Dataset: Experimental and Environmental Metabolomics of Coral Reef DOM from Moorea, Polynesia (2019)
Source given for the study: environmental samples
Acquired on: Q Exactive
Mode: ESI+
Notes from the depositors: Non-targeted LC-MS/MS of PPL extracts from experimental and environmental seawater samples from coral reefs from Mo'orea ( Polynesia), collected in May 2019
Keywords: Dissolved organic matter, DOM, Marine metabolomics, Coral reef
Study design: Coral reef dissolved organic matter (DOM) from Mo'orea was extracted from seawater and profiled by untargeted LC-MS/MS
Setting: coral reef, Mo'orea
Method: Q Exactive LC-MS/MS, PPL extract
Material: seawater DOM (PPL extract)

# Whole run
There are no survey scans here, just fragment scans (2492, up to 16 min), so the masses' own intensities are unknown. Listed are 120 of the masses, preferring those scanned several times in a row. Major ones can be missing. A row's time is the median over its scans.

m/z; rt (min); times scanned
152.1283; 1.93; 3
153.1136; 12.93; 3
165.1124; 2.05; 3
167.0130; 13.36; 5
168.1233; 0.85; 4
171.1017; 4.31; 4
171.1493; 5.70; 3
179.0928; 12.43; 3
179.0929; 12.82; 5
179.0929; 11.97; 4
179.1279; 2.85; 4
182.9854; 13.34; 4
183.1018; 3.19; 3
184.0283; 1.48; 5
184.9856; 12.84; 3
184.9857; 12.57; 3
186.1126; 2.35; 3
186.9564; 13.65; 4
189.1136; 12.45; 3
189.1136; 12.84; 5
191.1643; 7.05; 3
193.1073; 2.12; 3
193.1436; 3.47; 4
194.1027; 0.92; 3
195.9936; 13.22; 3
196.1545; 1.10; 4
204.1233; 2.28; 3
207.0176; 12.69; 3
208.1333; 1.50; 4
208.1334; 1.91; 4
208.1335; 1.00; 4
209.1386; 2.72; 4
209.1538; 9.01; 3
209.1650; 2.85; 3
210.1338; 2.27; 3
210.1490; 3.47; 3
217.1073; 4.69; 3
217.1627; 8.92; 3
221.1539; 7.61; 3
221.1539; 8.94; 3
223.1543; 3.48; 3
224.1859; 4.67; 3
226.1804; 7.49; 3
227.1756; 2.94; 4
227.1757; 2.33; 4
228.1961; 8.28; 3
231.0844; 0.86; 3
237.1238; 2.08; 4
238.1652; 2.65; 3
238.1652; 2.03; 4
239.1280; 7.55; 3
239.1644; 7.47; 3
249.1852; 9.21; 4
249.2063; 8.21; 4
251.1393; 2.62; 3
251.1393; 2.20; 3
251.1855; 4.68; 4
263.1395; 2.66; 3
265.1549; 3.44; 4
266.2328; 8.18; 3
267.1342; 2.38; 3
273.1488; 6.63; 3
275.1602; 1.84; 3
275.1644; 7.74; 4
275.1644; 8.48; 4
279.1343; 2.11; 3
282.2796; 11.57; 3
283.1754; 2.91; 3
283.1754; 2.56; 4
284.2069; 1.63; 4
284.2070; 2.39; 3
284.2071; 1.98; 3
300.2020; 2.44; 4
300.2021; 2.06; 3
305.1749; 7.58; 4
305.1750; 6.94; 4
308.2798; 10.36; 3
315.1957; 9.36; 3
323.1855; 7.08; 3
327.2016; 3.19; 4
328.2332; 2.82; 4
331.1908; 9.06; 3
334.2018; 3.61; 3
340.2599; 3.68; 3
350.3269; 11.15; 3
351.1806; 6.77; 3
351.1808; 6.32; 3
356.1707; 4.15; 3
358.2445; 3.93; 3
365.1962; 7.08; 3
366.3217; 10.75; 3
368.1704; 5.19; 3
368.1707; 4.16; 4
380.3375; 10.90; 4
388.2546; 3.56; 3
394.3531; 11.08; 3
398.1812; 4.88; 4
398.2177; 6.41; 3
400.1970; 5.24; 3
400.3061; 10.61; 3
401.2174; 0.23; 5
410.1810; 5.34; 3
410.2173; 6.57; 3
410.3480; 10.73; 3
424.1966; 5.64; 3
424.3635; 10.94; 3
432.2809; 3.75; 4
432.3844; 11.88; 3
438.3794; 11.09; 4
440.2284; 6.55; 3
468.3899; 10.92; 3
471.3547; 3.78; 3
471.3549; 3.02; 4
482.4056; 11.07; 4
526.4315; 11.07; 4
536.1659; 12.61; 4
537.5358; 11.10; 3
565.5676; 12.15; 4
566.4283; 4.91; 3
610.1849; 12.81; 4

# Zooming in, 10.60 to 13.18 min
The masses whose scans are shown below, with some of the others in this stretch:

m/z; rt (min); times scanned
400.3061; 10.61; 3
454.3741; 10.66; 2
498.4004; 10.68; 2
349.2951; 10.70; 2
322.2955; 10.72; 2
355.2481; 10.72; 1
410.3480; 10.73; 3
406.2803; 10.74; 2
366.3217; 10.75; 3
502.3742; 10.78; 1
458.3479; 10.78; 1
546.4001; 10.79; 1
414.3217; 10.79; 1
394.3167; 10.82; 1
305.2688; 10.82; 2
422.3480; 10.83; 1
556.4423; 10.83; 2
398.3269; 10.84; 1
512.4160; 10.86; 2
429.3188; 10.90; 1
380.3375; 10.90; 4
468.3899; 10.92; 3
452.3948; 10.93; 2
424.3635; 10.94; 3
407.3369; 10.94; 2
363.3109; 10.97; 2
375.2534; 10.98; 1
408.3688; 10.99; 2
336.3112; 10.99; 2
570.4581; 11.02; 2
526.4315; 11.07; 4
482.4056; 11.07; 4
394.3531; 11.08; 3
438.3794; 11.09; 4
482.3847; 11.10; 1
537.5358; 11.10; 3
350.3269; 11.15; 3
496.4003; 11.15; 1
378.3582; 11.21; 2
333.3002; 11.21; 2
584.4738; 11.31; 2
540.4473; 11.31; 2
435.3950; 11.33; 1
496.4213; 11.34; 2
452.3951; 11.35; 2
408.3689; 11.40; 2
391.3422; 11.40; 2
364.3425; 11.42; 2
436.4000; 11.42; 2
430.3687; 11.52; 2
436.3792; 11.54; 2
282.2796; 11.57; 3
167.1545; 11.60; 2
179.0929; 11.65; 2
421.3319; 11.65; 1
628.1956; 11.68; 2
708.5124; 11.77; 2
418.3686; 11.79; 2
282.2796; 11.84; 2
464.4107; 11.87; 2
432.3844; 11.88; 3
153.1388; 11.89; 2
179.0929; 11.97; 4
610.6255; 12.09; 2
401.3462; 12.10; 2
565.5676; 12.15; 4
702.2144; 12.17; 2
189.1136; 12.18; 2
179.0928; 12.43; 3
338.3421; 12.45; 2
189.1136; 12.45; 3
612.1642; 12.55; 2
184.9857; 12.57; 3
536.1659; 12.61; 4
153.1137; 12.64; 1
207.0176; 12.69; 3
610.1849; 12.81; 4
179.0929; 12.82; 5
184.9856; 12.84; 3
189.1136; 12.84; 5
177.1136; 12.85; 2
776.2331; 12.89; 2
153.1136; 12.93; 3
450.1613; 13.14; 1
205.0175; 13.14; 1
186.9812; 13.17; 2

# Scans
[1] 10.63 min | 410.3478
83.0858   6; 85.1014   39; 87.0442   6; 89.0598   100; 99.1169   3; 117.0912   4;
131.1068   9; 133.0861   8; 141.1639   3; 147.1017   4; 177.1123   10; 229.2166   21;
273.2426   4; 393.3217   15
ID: Tentatively 2-[2-[2-[2-(2-undecoxyethoxy)ethoxy]ethoxy]ethoxy]ethanol, CCCCCCCCCCCOCCOCCOCCOCCOCCO or a related isomer (C21H44O6, [M+NH4]+). Class: Organooxygen compounds.
Peak formulas, by exact mass: 393.3217 C21H45O6+; 131.1068 C7H15O2+; 87.0442 C4H7O2+; 85.1014 C6H13+; 83.0858 C6H11+

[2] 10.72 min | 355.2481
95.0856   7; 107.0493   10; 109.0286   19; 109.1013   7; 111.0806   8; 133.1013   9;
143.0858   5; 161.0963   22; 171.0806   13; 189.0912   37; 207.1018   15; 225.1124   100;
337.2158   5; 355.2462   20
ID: Likely formula C20H34O5 ([M+H]+, ion C20H35O5+).
Peak formulas, by exact mass: 355.2462 C20H35O5+ precursor; 225.1124 C12H17O4+; 189.0912 C12H13O2+; 171.0806 C12H11O+; 161.0963 C11H13O+; 143.0858 C11H11+; 111.0806 C7H11O+; 109.1013 C8H13+; 109.0286 C6H5O2+; 107.0493 C7H7O+; 95.0856 C7H11+

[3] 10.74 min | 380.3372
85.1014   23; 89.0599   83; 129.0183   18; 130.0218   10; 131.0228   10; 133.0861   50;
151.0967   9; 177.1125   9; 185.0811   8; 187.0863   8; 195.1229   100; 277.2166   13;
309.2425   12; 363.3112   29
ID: Likely 3,6,9,12-Tetraoxatetracosan-1-ol, CCCCCCCCCCCCOCCOCCOCCOCCO or a close isomer (C20H42O5, [M+NH4]+). Class: Organooxygen compounds.
Peak formulas, by exact mass: 363.3112 C20H43O5+; 195.1229 C8H19O5+; 151.0967 C6H15O4+; 85.1014 C6H13+

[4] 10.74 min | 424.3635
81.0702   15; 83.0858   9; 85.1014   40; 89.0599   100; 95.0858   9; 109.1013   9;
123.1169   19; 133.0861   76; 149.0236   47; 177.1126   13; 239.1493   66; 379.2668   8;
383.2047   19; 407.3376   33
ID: Likely Laureth-5, CCCCCCCCCCCCOCCOCCOCCOCCOCCO or a close isomer (C22H46O6, [M+NH4]+). Class: Organooxygen compounds.
Peak formulas, by exact mass: 407.3376 C22H47O6+; 239.1493 C10H23O6+; 123.1169 C9H15+; 109.1013 C8H13+; 95.0858 C7H11+; 85.1014 C6H13+; 83.0858 C6H11+; 81.0702 C6H9+

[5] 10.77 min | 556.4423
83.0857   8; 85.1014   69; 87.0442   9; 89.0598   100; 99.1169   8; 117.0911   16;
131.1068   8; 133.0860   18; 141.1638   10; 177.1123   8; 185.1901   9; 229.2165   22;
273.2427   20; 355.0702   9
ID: Tentatively Octaethylene glycol monododecyl ether, CCCCCCCCCCCCOCCOCCOCCOCCOCCOCCOCCOCCO or a related isomer (C28H58O9, [M+NH4]+).
Peak formulas, by exact mass: 273.2427 C16H33O3+; 229.2165 C14H29O2+; 185.1901 C12H25O+; 177.1123 C8H17O4+; 141.1638 C10H21+; 131.1068 C7H15O2+; 117.0911 C6H13O2+; 99.1169 C7H15+; 89.0598 C4H9O2+; 87.0442 C4H7O2+; 85.1014 C6H13+; 83.0857 C6H11+

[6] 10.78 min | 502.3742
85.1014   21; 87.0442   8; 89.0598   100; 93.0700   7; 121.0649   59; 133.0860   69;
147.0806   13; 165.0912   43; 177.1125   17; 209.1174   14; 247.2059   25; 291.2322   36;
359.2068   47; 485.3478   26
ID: Likely formula C27H48O7 ([M+NH4]+, ion C27H52NO7+). Class: Benzene and substituted derivatives.
Peak formulas, by exact mass: 485.3478 C27H49O7+; 359.2068 C18H31O7+; 247.2059 C17H27O+; 209.1174 C12H17O3+; 165.0912 C10H13O2+; 147.0806 C10H11O+; 121.0649 C8H9O+; 93.0700 C7H9+; 87.0442 C4H7O2+; 85.1014 C6H13+
Ranked candidates for C27H48O7 [M+NH4]+: CCCCCCC(C)(C)c1ccc(OCCOCCOCCOCCOCCOCCO)cc1 (0.21); CCCCCCCCCc1ccc(OCCOCCOCCOCCOCCOCCO)cc1 (0.14); something else (0.65)

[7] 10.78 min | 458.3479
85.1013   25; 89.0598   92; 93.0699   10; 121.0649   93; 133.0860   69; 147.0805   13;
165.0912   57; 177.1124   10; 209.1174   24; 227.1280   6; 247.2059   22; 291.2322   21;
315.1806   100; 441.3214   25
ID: Likely formula C25H44O6 ([M+NH4]+, ion C25H48NO6+).
Peak formulas, by exact mass: 441.3214 C25H45O6+; 315.1806 C16H27O6+; 247.2059 C17H27O+; 227.1280 C12H19O4+; 209.1174 C12H17O3+; 165.0912 C10H13O2+; 147.0805 C10H11O+; 121.0649 C8H9O+; 93.0699 C7H9+; 85.1013 C6H13+
Ranked candidates for C25H44O6 [M+NH4]+: CCCCCCC(C)(C)c1ccc(OCCOCCOCCOCCOCCO)cc1 (0.28); CCCCCCCCCc1ccc(OCCOCCOCCOCCOCCO)cc1 (0.14); something else (0.58)

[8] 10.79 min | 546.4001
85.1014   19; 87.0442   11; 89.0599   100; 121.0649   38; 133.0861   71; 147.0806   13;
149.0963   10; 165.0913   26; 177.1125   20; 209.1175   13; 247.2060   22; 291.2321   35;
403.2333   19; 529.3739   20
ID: Tentatively CCCCCCCCCc1ccc(OCCOCCOCCOCCOCCOCCOCCO)cc1 or a related isomer (C29H52O8, [M+NH4]+). Class: Benzene and substituted derivatives.
Peak formulas, by exact mass: 529.3739 C29H53O8+; 403.2333 C20H35O8+; 291.2321 C19H31O2+; 247.2060 C17H27O+; 209.1175 C12H17O3+; 165.0913 C10H13O2+; 149.0963 C10H13O+; 147.0806 C10H11O+; 121.0649 C8H9O+; 87.0442 C4H7O2+; 85.1014 C6H13+
Ranked candidates for C29H52O8 [M+NH4]+: CCCCCCCCCc1ccc(OCCOCCOCCOCCOCCOCCOCCO)cc1 (0.22); CCCCCCC(C)(C)c1ccc(OCCOCCOCCOCCOCCOCCOCCO)cc1 (0.18); something else (0.60)

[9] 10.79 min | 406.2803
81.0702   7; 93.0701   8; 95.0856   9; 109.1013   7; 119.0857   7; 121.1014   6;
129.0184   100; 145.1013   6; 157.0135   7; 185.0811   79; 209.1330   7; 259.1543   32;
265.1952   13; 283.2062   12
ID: Tentatively CCCCCCOC(=O)C(O)(CC(=O)OCCCC)CC(=O)OCCCC or a related isomer (C20H36O7, [M+NH4]+). Class: Carboxylic acids and derivatives.
Peak formulas, by exact mass: 259.1543 C13H23O5+; 209.1330 C16H17+; 185.0811 C9H13O4+; 157.0135 C6H5O5+; 129.0184 C5H5O4+; 119.0857 C9H11+; 109.1013 C8H13+; 95.0856 C7H11+; 93.0701 C7H9+; 81.0702 C6H9+
Ranked candidates for C20H36O7 [M+NH4]+: CCCCCCOC(=O)C(O)(CC(=O)OCCCC)CC(=O)OCCCC (0.08); CCCCCCOC(=O)CC(O)(CC(=O)OCCCC)C(=O)OCCCC (in silico) (0.04); something else (0.88)

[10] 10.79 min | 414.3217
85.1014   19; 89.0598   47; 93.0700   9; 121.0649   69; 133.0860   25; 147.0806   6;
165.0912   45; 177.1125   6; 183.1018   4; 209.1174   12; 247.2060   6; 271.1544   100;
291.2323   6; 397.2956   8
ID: Likely formula C23H40O5 ([M+NH4]+, ion C23H44NO5+).
Peak formulas, by exact mass: 397.2956 C23H41O5+; 271.1544 C14H23O5+; 209.1174 C12H17O3+; 183.1018 C10H15O3+; 165.0912 C10H13O2+; 147.0806 C10H11O+; 121.0649 C8H9O+; 93.0700 C7H9+; 85.1014 C6H13+

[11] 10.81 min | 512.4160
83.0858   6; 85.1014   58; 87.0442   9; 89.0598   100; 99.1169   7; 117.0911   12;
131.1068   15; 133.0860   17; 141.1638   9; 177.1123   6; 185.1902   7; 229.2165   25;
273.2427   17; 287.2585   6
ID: Tentatively Dodecylheptaglycol, CCCCCCCCCCCCOCCOCCOCCOCCOCCOCCOCCO or a related isomer (C26H54O8, [M+NH4]+). Class: Organooxygen compounds.
Peak formulas, by exact mass: 273.2427 C16H33O3+; 229.2165 C14H29O2+; 185.1902 C12H25O+; 177.1123 C8H17O4+; 141.1638 C10H21+; 131.1068 C7H15O2+; 117.0911 C6H13O2+; 99.1169 C7H15+; 89.0598 C4H9O2+; 87.0442 C4H7O2+; 85.1014 C6H13+; 83.0858 C6H11+

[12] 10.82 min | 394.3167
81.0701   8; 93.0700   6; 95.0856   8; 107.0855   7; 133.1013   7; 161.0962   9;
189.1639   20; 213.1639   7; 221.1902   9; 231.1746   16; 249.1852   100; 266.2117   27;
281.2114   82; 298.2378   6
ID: The ion is C20H44NO6+. A better scan would help confirm this. Much of the strong signal is not assigned to this ion.

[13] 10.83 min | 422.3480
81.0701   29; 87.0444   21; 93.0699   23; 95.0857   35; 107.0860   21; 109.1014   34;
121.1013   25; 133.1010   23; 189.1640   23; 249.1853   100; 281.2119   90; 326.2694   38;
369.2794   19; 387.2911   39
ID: Ion formula probably C22H48NO6+. A better scan would help confirm this.
Peak formulas, by exact mass: 326.2694 C19H36NO3+; 189.1640 C14H21+; 109.1014 C8H13+; 107.0860 C8H11+; 95.0857 C7H11+; 93.0699 C7H9+; 87.0444 C4H7O2+; 81.0701 C6H9+

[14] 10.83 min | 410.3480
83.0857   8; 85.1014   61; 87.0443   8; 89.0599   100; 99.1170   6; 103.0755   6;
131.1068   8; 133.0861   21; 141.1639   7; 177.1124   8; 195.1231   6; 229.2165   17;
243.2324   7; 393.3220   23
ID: Tentatively 2-[2-[2-[2-(2-undecoxyethoxy)ethoxy]ethoxy]ethoxy]ethanol, CCCCCCCCCCCOCCOCCOCCOCCOCCO or a related isomer (C21H44O6, [M+NH4]+). Class: Organooxygen compounds.
Peak formulas, by exact mass: 393.3220 C21H45O6+; 195.1231 C8H19O5+; 141.1639 C10H21+; 131.1068 C7H15O2+; 103.0755 C5H11O2+; 99.1170 C7H15+; 87.0443 C4H7O2+; 85.1014 C6H13+; 83.0857 C6H11+

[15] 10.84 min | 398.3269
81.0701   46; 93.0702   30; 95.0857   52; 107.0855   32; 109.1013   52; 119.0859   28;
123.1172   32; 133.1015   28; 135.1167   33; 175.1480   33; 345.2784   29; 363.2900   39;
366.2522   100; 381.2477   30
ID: Likely formula C23H40O4 ([M+NH4]+, ion C23H44NO4+).
Peak formulas, by exact mass: 363.2900 C23H39O3+; 345.2784 C23H37O2+; 175.1480 C13H19+; 135.1167 C10H15+; 123.1172 C9H15+; 119.0859 C9H11+; 109.1013 C8H13+; 107.0855 C8H11+; 95.0857 C7H11+; 93.0702 C7H9+; 81.0701 C6H9+

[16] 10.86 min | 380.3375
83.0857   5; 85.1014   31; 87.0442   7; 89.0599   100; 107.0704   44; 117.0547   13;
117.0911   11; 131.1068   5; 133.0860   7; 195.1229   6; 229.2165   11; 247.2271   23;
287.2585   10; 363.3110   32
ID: Likely 3,6,9,12-Tetraoxatetracosan-1-ol, CCCCCCCCCCCCOCCOCCOCCOCCO or a close isomer (C20H42O5, [M+NH4]+).
Peak formulas, by exact mass: 363.3110 C20H43O5+; 287.2585 C17H35O3+; 247.2271 C14H31O3+; 195.1229 C8H19O5+; 131.1068 C7H15O2+; 117.0911 C6H13O2+; 117.0547 C5H9O3+; 107.0704 C4H11O3+; 87.0442 C4H7O2+; 85.1014 C6H13+; 83.0857 C6H11+
Ranked candidates for C20H42O5 [M+NH4]+: 3,6,9,12-Tetraoxatetracosan-1-ol, CCCCCCCCCCCCOCCOCCOCCOCCO (0.31); CCCCCCCCCCOCCOCCOCC(C)OCC(C)O (in silico) (0.07); something else (0.62)

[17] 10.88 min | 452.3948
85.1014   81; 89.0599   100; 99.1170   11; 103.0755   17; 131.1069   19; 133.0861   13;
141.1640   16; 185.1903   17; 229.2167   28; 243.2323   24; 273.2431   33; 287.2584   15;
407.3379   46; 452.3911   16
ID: Likely formula C24H50O6 ([M+NH4]+, ion C24H54NO6+).
Peak formulas, by exact mass: 452.3911 C24H54NO6+ precursor; 407.3379 C22H47O6+; 243.2323 C15H31O2+; 229.2167 C14H29O2+; 185.1903 C12H25O+; 141.1640 C10H21+; 131.1069 C7H15O2+; 103.0755 C5H11O2+; 99.1170 C7H15+; 85.1014 C6H13+

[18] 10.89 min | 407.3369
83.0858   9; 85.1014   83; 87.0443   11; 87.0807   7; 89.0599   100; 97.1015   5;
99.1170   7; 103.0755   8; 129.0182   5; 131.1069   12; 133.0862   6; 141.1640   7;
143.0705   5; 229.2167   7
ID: Elutes with scan 4, and together they fit one molecule, C22H46O6, as [M+NH4]+ there and [M+H]+ here. The ion is then C22H47O6+.
Peak formulas, by exact mass: 229.2167 C14H29O2+; 143.0705 C7H11O3+; 141.1640 C10H21+; 131.1069 C7H15O2+; 103.0755 C5H11O2+; 99.1170 C7H15+; 97.1015 C7H13+; 87.0807 C5H11O+; 87.0443 C4H7O2+; 85.1014 C6H13+; 83.0858 C6H11+

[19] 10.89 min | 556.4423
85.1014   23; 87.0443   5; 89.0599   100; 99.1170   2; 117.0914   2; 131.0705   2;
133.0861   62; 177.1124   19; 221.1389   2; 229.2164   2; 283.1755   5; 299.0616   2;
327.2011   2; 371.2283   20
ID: Tentatively Octaethylene glycol monododecyl ether, CCCCCCCCCCCCOCCOCCOCCOCCOCCOCCOCCOCCO or a related isomer (C28H58O9, [M+NH4]+). Class: Organooxygen compounds.
Peak formulas, by exact mass: 371.2283 C16H35O9+; 283.1755 C12H27O7+; 177.1124 C8H17O4+; 89.0599 C4H9O2+; 87.0443 C4H7O2+; 85.1014 C6H13+

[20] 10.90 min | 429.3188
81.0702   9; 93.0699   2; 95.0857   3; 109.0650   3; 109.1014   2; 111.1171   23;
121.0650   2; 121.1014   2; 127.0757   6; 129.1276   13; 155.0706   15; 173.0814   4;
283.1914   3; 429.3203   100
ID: Comes out with scan 4, and together they fit one molecule, C22H46O6, as [M+NH4]+ there and [M+Na]+ here. That would make the ion C22H46NaO6+.
Peak formulas, by exact mass: 429.3203 C22H46NaO6+ precursor; 173.0814 C8H13O4+; 155.0706 C8H11O3+; 129.1276 C8H17O+; 127.0757 C7H11O2+; 121.0650 C8H9O+; 111.1171 C8H15+; 109.1014 C8H13+; 109.0650 C7H9O+; 95.0857 C7H11+; 93.0699 C7H9+; 81.0702 C6H9+

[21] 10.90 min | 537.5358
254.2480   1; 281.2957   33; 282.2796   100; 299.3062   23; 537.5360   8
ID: Likely N-[2-(hexadecanoylamino)ethyl]hexadecanamide, CCCCCCCCCCCCCCCC(=O)NCCNC(=O)CCCCCCCCCCCCCCC or a close isomer (C34H68N2O2, [M+H]+). Class: Fatty Acyls.
Peak formulas, by exact mass: 537.5360 C34H69N2O2+ precursor; 299.3062 C18H39N2O+; 282.2796 C18H36NO+; 281.2957 C18H37N2+

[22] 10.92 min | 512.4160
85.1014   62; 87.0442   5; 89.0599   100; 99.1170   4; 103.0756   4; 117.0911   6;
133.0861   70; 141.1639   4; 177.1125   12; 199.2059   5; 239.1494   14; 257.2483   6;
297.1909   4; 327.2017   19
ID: Tentatively Dodecylheptaglycol, CCCCCCCCCCCCOCCOCCOCCOCCOCCOCCOCCO or a related isomer (C26H54O8, [M+NH4]+). Class: Organooxygen compounds.
Peak formulas, by exact mass: 327.2017 C14H31O8+; 257.2483 C16H33O2+; 239.1494 C10H23O6+; 199.2059 C13H27O+; 177.1125 C8H17O4+; 117.0911 C6H13O2+; 99.1170 C7H15+; 89.0599 C4H9O2+; 87.0442 C4H7O2+; 85.1014 C6H13+

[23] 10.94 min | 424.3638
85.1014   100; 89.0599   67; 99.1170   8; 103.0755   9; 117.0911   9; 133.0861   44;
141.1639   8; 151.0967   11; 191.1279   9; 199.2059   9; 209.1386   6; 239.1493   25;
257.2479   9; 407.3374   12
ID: Tentatively Laureth-5, CCCCCCCCCCCCOCCOCCOCCOCCOCCO or a related isomer (C22H46O6, [M+NH4]+).
Peak formulas, by exact mass: 407.3374 C22H47O6+; 239.1493 C10H23O6+; 209.1386 C9H21O5+; 199.2059 C13H27O+; 191.1279 C9H19O4+; 151.0967 C6H15O4+; 141.1639 C10H21+; 117.0911 C6H13O2+; 103.0755 C5H11O2+; 99.1170 C7H15+; 85.1014 C6H13+

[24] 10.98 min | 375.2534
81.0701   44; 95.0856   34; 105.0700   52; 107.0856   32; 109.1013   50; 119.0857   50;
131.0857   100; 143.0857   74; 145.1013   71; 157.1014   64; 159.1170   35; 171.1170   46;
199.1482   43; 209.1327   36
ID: Likely formula C23H34O4 ([M+H]+, ion C23H35O4+).
Peak formulas, by exact mass: 199.1482 C15H19+; 171.1170 C13H15+; 159.1170 C12H15+; 157.1014 C12H13+; 143.0857 C11H11+; 131.0857 C10H11+; 119.0857 C9H11+; 109.1013 C8H13+; 107.0856 C8H11+; 105.0700 C8H9+; 95.0856 C7H11+; 81.0701 C6H9+

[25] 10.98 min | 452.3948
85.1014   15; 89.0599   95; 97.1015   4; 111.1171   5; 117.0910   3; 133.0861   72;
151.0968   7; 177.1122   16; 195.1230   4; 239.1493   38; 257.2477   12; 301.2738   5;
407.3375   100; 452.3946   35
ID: Tentatively CCCCCCCCCCCCCCOCCOCCOCCOCCOCCO or a related isomer (C24H50O6, [M+NH4]+).
Peak formulas, by exact mass: 452.3946 C24H54NO6+ precursor; 407.3375 C22H47O6+; 239.1493 C10H23O6+; 195.1230 C8H19O5+; 151.0968 C6H15O4+; 111.1171 C8H15+; 97.1015 C7H13+; 85.1014 C6H13+

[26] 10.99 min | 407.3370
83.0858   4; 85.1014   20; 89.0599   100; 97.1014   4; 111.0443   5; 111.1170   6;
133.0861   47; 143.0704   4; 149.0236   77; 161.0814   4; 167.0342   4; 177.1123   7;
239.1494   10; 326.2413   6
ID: This mass peaks at the same time as that of scan 4, and the two masses fit one molecule, C22H46O6, as [M+NH4]+ there and [M+H]+ here. Tentatively Laureth-5, CCCCCCCCCCCCOCCOCCOCCOCCOCCO or a related isomer (C22H46O6, [M+H]+). Class: Organooxygen compounds.
Peak formulas, by exact mass: 239.1494 C10H23O6+; 161.0814 C7H13O4+; 143.0704 C7H11O3+; 111.1170 C8H15+; 111.0443 C6H7O2+; 97.1014 C7H13+; 85.1014 C6H13+; 83.0858 C6H11+
Ranked candidates for C22H46O6 [M+H]+: Laureth-5, CCCCCCCCCCCCOCCOCCOCCOCCOCCO (0.28); CCCCCCCCC(C)CCOCCOCCOCCOCCOCCO (0.04); something else (0.68)

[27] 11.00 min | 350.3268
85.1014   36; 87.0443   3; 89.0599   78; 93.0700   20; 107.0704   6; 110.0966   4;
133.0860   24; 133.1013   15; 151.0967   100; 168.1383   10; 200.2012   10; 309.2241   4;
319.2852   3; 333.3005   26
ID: Tentatively 2-[2-(2-tridecoxyethoxy)ethoxy]ethanol, CCCCCCCCCCCCCOCCOCCOCCO or a related isomer (C19H40O4, [M+NH4]+). Class: Organooxygen compounds.
Peak formulas, by exact mass: 333.3005 C19H41O4+; 168.1383 C10H18NO+; 151.0967 C6H15O4+; 107.0704 C4H11O3+; 93.0700 C7H9+; 85.1014 C6H13+

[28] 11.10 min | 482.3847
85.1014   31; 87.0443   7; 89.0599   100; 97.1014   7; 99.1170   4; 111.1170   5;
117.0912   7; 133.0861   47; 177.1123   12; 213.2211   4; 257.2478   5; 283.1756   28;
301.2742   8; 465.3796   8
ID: Fragments with one fitting formula: 117.0912 C6H13O2+, 111.1170 C8H15+, 97.1014 C7H13+, 89.0599 C4H9O2+, 87.0443 C4H7O2+, 85.1014 C6H13+. Possible markers: 89.0599 (polyethylene glycol unit). No formula scored well. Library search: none.

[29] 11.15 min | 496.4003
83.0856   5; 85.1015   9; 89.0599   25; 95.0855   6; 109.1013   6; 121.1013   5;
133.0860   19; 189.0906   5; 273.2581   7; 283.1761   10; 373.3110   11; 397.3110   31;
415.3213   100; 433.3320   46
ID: Likely formula C29H50O5 ([M+NH4]+, ion C29H54NO5+).
Peak formulas, by exact mass: 433.3320 C27H45O4+; 415.3213 C27H43O3+; 397.3110 C27H41O2+; 273.2581 C20H33+; 189.0906 C12H13O2+; 109.1013 C8H13+; 95.0855 C7H11+; 85.1015 C6H13+; 83.0856 C6H11+

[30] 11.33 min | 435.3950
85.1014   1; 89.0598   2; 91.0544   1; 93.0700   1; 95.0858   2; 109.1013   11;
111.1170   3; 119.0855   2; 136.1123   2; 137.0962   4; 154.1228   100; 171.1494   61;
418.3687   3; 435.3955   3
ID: The ion is C27H51N2O2+.
Peak formulas, by exact mass: 435.3955 C27H51N2O2+ precursor; 171.1494 C9H19N2O+; 154.1228 C9H16NO+; 109.1013 C8H13+

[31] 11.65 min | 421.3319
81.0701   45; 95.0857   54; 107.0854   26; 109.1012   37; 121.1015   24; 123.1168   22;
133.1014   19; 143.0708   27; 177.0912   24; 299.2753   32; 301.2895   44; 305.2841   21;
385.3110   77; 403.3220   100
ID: The ion is C26H45O4+.
Peak formulas, by exact mass: 403.3220 C26H43O3+; 385.3110 C26H41O2+; 305.2841 C21H37O+; 301.2895 C22H37+; 177.0912 C11H13O2+; 143.0708 C7H11O3+; 123.1168 C9H15+; 109.1012 C8H13+; 107.0854 C8H11+; 95.0857 C7H11+; 81.0701 C6H9+

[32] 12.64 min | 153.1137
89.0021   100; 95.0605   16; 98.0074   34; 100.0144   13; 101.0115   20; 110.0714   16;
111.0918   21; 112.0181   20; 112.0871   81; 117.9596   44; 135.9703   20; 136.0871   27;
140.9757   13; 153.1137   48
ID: The ion is C7H13N4+.

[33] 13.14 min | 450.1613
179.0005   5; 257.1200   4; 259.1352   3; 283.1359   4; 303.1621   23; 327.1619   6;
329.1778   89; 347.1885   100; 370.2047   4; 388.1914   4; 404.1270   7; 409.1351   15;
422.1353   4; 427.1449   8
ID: Ranked ion formulas (unconfirmed): C22H29ClN3O3S+ 0.18. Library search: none.

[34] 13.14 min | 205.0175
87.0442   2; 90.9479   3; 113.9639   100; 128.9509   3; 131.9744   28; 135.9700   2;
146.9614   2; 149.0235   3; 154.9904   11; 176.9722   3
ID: Likely inorganic or metal-containing ion.

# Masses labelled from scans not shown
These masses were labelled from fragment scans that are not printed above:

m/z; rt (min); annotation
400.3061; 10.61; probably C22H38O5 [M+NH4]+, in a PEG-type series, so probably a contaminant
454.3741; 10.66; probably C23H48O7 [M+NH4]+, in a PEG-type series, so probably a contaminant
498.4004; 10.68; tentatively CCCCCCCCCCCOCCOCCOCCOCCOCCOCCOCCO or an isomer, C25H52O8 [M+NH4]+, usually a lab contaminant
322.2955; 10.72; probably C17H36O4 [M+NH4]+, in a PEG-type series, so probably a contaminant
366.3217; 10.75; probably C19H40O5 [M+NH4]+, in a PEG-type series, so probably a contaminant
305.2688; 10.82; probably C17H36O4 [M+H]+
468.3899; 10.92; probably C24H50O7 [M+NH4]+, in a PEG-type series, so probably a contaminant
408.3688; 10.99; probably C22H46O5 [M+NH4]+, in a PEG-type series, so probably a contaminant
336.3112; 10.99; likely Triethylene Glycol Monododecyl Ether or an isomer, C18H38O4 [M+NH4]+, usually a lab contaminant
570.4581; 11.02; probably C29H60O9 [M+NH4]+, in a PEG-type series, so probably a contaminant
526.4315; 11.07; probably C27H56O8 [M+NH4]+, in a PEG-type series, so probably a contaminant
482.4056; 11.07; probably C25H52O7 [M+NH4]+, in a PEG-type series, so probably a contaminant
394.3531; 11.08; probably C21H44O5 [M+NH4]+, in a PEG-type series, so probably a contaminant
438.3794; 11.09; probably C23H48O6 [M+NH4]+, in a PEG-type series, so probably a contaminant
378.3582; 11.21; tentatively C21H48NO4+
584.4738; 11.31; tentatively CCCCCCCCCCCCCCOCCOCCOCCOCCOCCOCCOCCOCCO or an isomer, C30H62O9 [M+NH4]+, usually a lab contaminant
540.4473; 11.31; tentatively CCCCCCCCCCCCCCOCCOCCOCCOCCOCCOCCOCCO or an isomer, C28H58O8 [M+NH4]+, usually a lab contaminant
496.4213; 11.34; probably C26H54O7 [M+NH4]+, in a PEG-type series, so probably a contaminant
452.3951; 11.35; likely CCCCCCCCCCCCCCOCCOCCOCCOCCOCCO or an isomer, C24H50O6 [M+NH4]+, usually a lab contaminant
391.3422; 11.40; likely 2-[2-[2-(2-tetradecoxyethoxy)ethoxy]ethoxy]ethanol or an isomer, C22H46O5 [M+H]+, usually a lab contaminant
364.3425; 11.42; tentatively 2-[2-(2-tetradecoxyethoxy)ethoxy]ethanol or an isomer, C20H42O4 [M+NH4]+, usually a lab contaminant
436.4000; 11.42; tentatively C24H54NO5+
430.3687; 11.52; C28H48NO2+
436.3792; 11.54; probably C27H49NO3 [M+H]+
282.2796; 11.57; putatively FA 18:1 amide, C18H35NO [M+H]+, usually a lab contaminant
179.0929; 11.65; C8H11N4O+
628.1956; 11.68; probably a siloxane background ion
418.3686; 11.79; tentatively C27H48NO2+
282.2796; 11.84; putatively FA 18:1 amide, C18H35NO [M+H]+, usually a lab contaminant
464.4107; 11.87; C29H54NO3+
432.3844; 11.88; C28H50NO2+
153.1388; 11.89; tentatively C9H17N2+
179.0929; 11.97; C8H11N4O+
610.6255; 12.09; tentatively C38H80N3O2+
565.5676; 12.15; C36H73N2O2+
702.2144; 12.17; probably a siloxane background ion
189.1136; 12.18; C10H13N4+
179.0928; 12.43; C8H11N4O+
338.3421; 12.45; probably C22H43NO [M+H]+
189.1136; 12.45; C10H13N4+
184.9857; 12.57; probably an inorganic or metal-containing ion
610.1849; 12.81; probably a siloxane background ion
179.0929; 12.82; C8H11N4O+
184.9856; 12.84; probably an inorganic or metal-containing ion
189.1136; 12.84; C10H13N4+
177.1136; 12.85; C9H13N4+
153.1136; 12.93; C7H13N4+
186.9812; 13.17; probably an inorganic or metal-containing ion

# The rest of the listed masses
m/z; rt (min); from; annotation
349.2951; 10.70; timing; probably [M+H]+ of the molecule that gives 366.3217 (C19H40O5), in a PEG-type series, so probably a contaminant
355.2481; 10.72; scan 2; probably C20H34O5 [M+H]+
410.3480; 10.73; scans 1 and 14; tentatively 2-[2-[2-[2-(2-undecoxyethoxy)ethoxy]ethoxy]ethoxy]ethanol or an isomer, C21H44O6 [M+NH4]+, usually a lab contaminant
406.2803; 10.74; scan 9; tentatively CCCCCCOC(=O)C(O)(CC(=O)OCCCC)CC(=O)OCCCC or an isomer, C20H36O7 [M+NH4]+, usually a lab contaminant
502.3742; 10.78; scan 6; probably C27H48O7 [M+NH4]+, in a PEG-type series, so probably a contaminant
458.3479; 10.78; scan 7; probably C25H44O6 [M+NH4]+, in a PEG-type series, so probably a contaminant
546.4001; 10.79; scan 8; tentatively CCCCCCCCCc1ccc(OCCOCCOCCOCCOCCOCCOCCO)cc1 or an isomer, C29H52O8 [M+NH4]+, usually a lab contaminant
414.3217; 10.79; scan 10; probably C23H40O5 [M+NH4]+, in a PEG-type series, so probably a contaminant
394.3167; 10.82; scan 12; probably C20H44NO6+ (the spectrum may be mixed)
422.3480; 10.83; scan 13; tentatively C22H48NO6+
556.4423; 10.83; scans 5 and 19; tentatively Octaethylene glycol monododecyl ether or an isomer, C28H58O9 [M+NH4]+, usually a lab contaminant
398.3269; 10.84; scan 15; probably C23H40O4 [M+NH4]+
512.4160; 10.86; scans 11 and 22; tentatively Dodecylheptaglycol or an isomer, C26H54O8 [M+NH4]+, usually a lab contaminant
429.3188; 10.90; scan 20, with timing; probably [M+Na]+ of the molecule that gives 424.3635 (likely Laureth-5 or an isomer), usually a lab contaminant
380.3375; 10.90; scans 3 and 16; likely 3,6,9,12-Tetraoxatetracosan-1-ol or an isomer, C20H42O5 [M+NH4]+, usually a lab contaminant
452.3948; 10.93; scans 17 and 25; tentatively CCCCCCCCCCCCCCOCCOCCOCCOCCOCCO or an isomer, C24H50O6 [M+NH4]+, usually a lab contaminant
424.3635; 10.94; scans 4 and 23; likely Laureth-5 or an isomer, C22H46O6 [M+NH4]+, usually a lab contaminant
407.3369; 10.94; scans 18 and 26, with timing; probably [M+H]+ of the molecule that gives 424.3635 (likely Laureth-5 or an isomer), usually a lab contaminant
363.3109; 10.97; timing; probably [M+H]+ of the molecule that gives 380.3375 (likely 3,6,9,12-Tetraoxatetracosan-1-ol or an isomer), usually a lab contaminant
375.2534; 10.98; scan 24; probably C23H34O4 [M+H]+
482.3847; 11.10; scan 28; unknown
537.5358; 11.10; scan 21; likely N-[2-(hexadecanoylamino)ethyl]hexadecanamide or an isomer, C34H68N2O2 [M+H]+, usually a lab contaminant
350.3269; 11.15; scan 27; tentatively 2-[2-(2-tridecoxyethoxy)ethoxy]ethanol or an isomer, C19H40O4 [M+NH4]+, usually a lab contaminant
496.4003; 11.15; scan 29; probably C29H50O5 [M+NH4]+
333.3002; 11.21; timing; probably [M+H]+ of the molecule that gives 350.3269 (tentatively 2-[2-(2-tridecoxyethoxy)ethoxy]ethanol or an isomer), usually a lab contaminant
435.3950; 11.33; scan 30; C27H51N2O2+
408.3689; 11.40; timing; probably [M+NH4]+ of the molecule that gives 391.3422 (C22H46O5), usually a lab contaminant
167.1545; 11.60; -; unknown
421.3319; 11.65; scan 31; C26H45O4+
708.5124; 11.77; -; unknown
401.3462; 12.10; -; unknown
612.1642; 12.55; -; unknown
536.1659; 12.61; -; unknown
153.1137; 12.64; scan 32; probably C7H13N4+
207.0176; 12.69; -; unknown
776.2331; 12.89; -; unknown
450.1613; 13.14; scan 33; unknown
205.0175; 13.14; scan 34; probably an inorganic or metal-containing ion

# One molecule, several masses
- At 10.75 min, 2 masses probably come from one molecule, C19H40O5, in a PEG-type series, so probably a contaminant: 366.3217 [M+NH4]+ and 349.2951 [M+H]+.
- At 10.90 min, 2 masses probably come from one molecule, likely 3,6,9,12-Tetraoxatetracosan-1-ol or an isomer (C20H42O5), usually a lab contaminant: 380.3375 [M+NH4]+ and 363.3109 [M+H]+.
- At 10.94 min, 3 masses probably come from one molecule, likely Laureth-5 or an isomer (C22H46O6), usually a lab contaminant: 424.3635 [M+NH4]+, 407.3369 [M+H]+ and 429.3188 [M+Na]+.
- At 11.15 min, 2 masses probably come from one molecule, tentatively 2-[2-(2-tridecoxyethoxy)ethoxy]ethanol or an isomer (C19H40O4), usually a lab contaminant: 350.3269 [M+NH4]+ and 333.3002 [M+H]+.
- At 11.40 min, 2 masses probably come from one molecule, likely 2-[2-[2-(2-tetradecoxyethoxy)ethoxy]ethoxy]ethanol or an isomer (C22H46O5), usually a lab contaminant: 391.3422 [M+H]+ and 408.3689 [M+NH4]+.